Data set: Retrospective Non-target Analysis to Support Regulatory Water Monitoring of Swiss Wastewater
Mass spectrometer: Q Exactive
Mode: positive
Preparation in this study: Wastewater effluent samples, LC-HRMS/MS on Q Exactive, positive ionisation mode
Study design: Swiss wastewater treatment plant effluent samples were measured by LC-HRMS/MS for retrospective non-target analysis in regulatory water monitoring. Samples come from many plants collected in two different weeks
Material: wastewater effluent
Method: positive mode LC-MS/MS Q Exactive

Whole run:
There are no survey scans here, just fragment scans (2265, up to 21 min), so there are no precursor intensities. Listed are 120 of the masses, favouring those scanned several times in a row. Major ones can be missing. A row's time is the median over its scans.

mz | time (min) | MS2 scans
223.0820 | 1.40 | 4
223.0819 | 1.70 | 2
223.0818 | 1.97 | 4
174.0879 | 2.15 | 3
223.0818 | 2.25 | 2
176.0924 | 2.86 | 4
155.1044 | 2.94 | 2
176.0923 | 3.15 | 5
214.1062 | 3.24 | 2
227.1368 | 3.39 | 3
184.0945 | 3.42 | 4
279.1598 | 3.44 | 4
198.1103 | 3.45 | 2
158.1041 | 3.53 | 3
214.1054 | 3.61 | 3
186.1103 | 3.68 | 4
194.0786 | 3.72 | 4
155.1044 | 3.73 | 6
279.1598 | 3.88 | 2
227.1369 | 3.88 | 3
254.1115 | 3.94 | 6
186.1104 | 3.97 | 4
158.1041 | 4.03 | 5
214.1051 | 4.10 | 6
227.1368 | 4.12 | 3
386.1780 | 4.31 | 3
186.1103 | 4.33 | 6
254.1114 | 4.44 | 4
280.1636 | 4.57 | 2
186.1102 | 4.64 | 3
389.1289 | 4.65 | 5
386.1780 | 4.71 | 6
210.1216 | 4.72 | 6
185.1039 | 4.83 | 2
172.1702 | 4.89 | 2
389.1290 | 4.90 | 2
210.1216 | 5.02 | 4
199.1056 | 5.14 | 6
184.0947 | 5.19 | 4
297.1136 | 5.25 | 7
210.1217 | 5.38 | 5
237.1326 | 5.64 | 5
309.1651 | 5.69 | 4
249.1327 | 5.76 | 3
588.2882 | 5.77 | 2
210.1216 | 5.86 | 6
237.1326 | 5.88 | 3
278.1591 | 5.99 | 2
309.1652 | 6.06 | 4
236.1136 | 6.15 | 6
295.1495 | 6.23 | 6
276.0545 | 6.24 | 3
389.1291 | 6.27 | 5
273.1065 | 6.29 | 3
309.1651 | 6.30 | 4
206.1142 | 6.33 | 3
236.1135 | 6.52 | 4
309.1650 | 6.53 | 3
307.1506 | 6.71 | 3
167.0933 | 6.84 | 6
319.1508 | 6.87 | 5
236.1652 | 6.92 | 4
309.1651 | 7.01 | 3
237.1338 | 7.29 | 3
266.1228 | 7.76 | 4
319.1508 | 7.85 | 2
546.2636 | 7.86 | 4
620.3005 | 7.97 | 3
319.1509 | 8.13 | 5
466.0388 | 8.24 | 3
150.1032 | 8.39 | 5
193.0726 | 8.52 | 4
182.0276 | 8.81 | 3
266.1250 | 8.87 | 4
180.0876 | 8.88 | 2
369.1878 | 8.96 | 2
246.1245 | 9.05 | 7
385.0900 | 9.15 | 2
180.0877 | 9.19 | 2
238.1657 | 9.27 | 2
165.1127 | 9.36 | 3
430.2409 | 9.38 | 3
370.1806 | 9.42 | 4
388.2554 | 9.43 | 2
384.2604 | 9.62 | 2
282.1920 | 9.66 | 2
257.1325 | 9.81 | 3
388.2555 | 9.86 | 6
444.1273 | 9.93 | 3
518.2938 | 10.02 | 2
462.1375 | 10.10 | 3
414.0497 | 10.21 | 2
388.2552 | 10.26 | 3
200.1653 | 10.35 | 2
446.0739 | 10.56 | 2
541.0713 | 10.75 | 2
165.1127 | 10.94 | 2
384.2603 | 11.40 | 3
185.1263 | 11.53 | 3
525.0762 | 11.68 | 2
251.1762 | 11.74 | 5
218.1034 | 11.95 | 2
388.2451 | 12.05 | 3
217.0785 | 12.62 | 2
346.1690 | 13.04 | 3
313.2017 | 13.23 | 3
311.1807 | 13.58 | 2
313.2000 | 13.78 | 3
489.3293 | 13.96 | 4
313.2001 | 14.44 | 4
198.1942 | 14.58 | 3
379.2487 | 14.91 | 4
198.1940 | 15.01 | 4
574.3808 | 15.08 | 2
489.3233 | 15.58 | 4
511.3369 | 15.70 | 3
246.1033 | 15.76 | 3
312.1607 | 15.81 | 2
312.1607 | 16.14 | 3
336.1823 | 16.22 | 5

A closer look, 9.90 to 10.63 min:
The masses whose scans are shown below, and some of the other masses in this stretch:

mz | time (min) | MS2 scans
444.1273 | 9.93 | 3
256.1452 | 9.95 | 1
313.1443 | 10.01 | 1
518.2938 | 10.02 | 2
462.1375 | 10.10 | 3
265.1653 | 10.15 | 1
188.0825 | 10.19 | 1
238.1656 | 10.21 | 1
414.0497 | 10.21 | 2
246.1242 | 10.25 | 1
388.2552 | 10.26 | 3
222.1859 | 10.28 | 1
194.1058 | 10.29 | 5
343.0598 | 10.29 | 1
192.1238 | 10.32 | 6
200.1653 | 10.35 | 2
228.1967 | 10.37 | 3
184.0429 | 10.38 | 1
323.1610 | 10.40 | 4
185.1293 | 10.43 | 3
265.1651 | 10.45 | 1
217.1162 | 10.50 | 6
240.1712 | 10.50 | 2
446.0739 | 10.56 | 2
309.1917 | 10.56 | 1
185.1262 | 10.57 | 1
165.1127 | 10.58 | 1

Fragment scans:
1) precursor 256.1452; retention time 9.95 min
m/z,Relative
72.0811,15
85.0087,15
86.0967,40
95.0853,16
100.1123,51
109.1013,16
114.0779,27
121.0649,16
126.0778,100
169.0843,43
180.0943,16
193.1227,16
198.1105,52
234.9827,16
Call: Small ions: 121.0649 C8H9O+, 109.1013 C8H13+, 100.1123 C6H14N+, 86.0967 C5H12N+, 72.0811 C4H10N+. Commonly read as 86.0967 (leucine or isoleucine immonium), though other structures fit.

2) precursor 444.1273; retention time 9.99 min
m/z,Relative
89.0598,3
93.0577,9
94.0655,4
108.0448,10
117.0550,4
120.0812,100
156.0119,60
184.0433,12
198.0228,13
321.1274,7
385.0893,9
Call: Ranked ion formulas (unconfirmed): C18H26N3O6S2+ 0.63; C26H22NO4S+ 0.27. Top candidate: [M+H]+ of C18H25N3O6S2. If C18H26N3O6S2+: assigned product ions: 385.0893 C16H21N2O5S2+, 321.1274 C16H21N2O3S+, 198.0228 C8H8NO3S+, 184.0433 C8H10NO2S+, 156.0119 C6H6NO2S+, 120.0812 C8H10N+, 117.0550 C5H9O3+, 108.0448 C6H6NO+.

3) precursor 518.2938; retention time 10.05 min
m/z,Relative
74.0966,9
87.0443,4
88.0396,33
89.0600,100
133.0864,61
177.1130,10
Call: Small ions: 133.0864 C6H13O3+, 89.0600 C4H9O2+, 88.0396 C3H6NO2+, 74.0966 C4H12N+. Commonly read as 133.0864 (polyethylene glycol unit), 89.0600 (polyethylene glycol unit), though other structures fit.

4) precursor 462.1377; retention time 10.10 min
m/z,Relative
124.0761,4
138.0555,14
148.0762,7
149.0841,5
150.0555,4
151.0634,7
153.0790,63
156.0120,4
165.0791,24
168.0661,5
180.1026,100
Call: Ranked ion formulas (unconfirmed): C26H24NO5S+ 0.67. Top candidate: [M+H]+ of C26H23NO5S. If C26H24NO5S+: assigned ions: 180.1026 C10H14NO2+, 168.0661 C8H10NO3+, 150.0555 C8H8NO2+, 148.0762 C9H10NO+, 138.0555 C7H8NO2+.

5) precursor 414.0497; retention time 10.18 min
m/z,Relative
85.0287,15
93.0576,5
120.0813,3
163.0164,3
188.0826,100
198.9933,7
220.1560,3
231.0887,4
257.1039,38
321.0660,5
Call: The ion is C12H23Cl3NO8+. A better scan would help confirm this.

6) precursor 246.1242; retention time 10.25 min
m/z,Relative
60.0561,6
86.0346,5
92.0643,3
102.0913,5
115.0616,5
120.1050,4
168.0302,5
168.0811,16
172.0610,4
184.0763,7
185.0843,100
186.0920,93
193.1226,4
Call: Level 4: C13H15N3O2 | [M+H]+.
Peaks:
  102.0913 C5H12NO+
  168.0811 C12H10N+ loss of CH6N2O2
  184.0763 C12H10NO+ loss of CH6N2O
  185.0843 C12H11NO+•
  186.0920 C12H12NO+ loss of CH4N2O

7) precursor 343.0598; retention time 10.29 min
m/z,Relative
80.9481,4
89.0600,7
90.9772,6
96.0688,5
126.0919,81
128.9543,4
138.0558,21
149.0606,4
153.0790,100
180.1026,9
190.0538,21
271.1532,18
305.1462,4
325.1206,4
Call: Ranked ion formulas (unconfirmed): C13H15N2O7S+ 0.20. Small ions: 138.0558 C7H8NO2+, 126.0919 C7H12NO+, 89.0600 C4H9O2+.

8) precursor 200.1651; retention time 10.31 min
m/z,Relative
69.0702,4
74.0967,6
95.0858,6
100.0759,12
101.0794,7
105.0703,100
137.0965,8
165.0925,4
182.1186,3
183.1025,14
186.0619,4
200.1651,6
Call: Tentative composition C11H22NO2+. Confidence 0.80.
Peaks:
  69.0702 C5H9+
  74.0967 C4H12N+
  95.0858 C7H11+
  100.0759 C5H10NO+
  105.0703 C8H9+
  137.0965 C9H13O+
  200.1651 C11H22NO2+ (precursor)

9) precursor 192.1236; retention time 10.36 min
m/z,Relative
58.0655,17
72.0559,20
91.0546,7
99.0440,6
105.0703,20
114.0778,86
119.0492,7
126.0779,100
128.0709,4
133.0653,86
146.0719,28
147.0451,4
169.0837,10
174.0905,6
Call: Tentative composition C8H18NO4+. The call may need more than this one scan. Much of the strong signal is not assigned to this ion.

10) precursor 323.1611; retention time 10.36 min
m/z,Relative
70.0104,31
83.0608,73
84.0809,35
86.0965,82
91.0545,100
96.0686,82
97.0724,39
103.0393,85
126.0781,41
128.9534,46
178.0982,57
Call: Likely formula C16H22N2O5 ([M+H]+, ion C16H23N2O5+). A better scan would help confirm this. Confidence 0.89.
Peaks:
  83.0608 C4H7N2+
  84.0809 C5H10N+
  86.0965 C5H12N+
  91.0545 C7H7+
  103.0393 C4H7O3+

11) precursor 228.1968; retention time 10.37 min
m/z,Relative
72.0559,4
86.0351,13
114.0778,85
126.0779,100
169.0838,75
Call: Tentative composition C13H26NO2+. A better scan would help confirm this. Much of the strong signal is not assigned to this ion.

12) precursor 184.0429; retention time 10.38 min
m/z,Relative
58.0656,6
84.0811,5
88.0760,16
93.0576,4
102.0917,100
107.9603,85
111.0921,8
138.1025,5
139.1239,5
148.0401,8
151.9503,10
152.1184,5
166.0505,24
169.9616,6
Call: Small ions: 58.0656 C3H8N+.

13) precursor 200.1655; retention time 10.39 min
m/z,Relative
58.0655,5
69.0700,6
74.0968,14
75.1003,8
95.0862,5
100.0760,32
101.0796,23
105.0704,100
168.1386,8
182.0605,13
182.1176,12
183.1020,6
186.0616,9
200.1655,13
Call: Tentative composition C11H22NO2+. Confidence 0.63.
Peaks:
  58.0655 C3H8N+
  69.0700 C5H9+
  74.0968 C4H12N+
  95.0862 C7H11+
  100.0760 C5H10NO+
  105.0704 C8H9+
  168.1386 C10H18NO+ loss of CH4O
  200.1655 C11H22NO2+ (precursor)

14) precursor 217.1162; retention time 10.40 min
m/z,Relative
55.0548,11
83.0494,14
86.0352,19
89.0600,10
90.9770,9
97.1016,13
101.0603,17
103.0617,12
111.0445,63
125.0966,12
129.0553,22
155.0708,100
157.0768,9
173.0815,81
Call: Small ions: 89.0600 C4H9O2+.

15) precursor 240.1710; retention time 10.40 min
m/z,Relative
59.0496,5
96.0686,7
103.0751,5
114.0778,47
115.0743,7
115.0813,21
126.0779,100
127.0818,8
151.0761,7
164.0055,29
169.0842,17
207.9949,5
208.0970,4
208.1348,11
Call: Tentative composition C12H22N3O2+. A better scan would help confirm this.

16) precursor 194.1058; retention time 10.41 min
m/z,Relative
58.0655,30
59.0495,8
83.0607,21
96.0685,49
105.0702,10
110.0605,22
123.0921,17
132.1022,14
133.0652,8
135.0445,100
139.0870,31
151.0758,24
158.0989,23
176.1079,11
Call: Small ions: 151.0758 C9H11O2+, 139.0870 C7H11N2O+, 123.0921 C7H11N2+, 83.0607 C4H7N2+, 59.0495 C3H7O+, 58.0655 C3H8N+.

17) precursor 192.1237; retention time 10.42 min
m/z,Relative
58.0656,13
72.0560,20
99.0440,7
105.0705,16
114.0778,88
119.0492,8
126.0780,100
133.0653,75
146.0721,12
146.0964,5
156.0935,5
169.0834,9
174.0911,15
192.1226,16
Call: Tentative composition C8H18NO4+. The call may need more than this one scan. Much of the strong signal is not assigned to this ion.

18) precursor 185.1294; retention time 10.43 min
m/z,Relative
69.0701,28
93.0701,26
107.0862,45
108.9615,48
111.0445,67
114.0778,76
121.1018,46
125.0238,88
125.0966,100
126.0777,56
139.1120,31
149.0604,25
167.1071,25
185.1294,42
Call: Tentative composition C9H17N2O2+. The call may need more than this one scan.

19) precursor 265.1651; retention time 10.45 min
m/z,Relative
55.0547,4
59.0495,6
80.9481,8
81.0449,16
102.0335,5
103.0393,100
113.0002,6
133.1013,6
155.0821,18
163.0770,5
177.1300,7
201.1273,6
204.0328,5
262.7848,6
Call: Likely formula C12H24O6 ([M+H]+, ion C12H25O6+). Confidence 0.89.
Peaks:
  55.0547 C4H7+
  59.0495 C3H7O+
  103.0393 C4H7O3+
  133.1013 C10H13+

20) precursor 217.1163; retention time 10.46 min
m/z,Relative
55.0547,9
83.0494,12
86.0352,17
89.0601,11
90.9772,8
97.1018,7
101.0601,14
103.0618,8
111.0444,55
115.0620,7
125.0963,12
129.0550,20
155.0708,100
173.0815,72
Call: Small ions: 89.0601 C4H9O2+.

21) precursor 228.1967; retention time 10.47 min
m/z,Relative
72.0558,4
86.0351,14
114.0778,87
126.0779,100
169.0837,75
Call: Tentative composition C13H26NO2+. A better scan would help confirm this. Much of the strong signal is not assigned to this ion.

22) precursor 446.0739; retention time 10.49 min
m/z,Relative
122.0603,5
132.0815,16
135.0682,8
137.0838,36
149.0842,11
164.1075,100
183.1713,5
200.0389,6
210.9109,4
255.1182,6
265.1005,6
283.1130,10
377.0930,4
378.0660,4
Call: Ranked ion formulas (unconfirmed): C24H17ClN3O2S+ 0.45. Small ions: 164.1075 C10H14NO+, 132.0815 C9H10N+.

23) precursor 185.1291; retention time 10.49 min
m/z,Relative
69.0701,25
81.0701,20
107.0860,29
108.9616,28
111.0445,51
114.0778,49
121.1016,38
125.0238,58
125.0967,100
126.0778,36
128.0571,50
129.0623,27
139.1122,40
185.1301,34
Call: Tentative composition C9H17N2O2+. The call may need more than this one scan.

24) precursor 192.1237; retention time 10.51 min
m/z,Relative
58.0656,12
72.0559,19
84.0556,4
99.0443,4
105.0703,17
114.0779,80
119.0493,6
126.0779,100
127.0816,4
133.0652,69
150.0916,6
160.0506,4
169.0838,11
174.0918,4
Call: Tentative composition C8H18NO4+. The call may need more than this one scan. Much of the strong signal is not assigned to this ion.

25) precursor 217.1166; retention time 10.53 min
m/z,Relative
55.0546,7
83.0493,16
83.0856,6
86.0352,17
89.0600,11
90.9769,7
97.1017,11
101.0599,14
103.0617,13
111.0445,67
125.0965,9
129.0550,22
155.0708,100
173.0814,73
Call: Small ions: 101.0599 C5H9O2+, 89.0600 C4H9O2+, 83.0856 C6H11+, 83.0493 C5H7O+.

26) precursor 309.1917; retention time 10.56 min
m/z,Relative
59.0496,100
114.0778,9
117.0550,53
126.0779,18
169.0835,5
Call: Likely formula C14H28O7 ([M+H]+, ion C14H29O7+). Confidence 0.81.
Peaks:
  59.0496 C3H7O+
  117.0550 C5H9O3+
Structure candidates for C14H28O7 [M+H]+, most likely first:
  CC(CO)OCC(C)OCC(C)OCC(C)OCC(=O)O, p=13%
  COC(=O)COCCOCCOCCOCCOC(C)C, p=3%
  none of these, p=84%

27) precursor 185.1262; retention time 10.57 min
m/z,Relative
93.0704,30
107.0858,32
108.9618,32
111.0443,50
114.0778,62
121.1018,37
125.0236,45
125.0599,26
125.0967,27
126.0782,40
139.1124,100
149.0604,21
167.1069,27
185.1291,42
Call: Unassigned.

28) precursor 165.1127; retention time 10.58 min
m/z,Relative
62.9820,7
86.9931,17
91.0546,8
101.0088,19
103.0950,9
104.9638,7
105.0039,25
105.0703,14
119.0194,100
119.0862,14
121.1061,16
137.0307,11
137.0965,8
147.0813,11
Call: Tentative composition C7H17O4+. The call may need more than this one scan. Much of the strong signal is not assigned to this ion.

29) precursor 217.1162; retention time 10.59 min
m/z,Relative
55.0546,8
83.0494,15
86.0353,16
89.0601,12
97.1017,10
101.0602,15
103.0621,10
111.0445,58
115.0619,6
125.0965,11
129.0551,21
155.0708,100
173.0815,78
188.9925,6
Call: Small ions: 89.0601 C4H9O2+.

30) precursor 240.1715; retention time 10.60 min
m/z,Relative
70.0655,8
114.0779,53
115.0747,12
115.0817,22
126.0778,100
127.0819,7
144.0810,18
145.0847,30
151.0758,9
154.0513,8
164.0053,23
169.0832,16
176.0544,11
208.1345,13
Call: Small ions: 151.0758 C9H11O2+, 70.0655 C4H8N+.

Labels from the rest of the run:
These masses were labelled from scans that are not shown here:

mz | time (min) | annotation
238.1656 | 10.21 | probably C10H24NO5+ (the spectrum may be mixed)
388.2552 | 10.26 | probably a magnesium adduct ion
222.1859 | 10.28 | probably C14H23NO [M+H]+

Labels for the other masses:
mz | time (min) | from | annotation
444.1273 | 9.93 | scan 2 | unknown
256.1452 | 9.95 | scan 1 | unknown
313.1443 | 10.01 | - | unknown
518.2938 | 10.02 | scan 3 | unknown
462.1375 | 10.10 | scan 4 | unknown
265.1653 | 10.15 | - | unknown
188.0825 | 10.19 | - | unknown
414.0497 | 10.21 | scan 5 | probably C12H23Cl3NO8+
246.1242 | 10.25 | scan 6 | probably C13H15N3O2 [M+H]+
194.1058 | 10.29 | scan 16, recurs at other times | unknown (perhaps background, or a peak's tail)
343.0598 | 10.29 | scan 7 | unknown
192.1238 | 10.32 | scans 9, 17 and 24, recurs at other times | tentatively C8H18NO4+ (the spectrum may be mixed) (perhaps background, or a peak's tail)
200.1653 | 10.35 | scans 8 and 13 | tentatively C11H22NO2+
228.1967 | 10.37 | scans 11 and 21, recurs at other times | tentatively C13H26NO2+ (the spectrum may be mixed) (perhaps background, or a peak's tail)
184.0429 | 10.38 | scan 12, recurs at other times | unknown (perhaps background, or a peak's tail)
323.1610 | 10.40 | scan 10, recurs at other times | probably C16H22N2O5 [M+H]+ (perhaps background, or a peak's tail)
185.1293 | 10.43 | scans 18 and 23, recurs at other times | tentatively C9H17N2O2+ (perhaps background, or a peak's tail)
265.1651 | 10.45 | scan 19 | probably C12H24O6 [M+H]+
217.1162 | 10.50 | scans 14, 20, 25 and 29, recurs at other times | unknown (perhaps background, or a peak's tail)
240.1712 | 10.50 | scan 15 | tentatively C12H22N3O2+
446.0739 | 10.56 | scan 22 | unknown
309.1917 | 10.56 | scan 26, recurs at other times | probably C14H28O7 [M+H]+ (perhaps background, or a peak's tail)
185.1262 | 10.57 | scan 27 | unknown
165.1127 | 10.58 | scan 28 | tentatively C7H17O4+ (the spectrum may be mixed)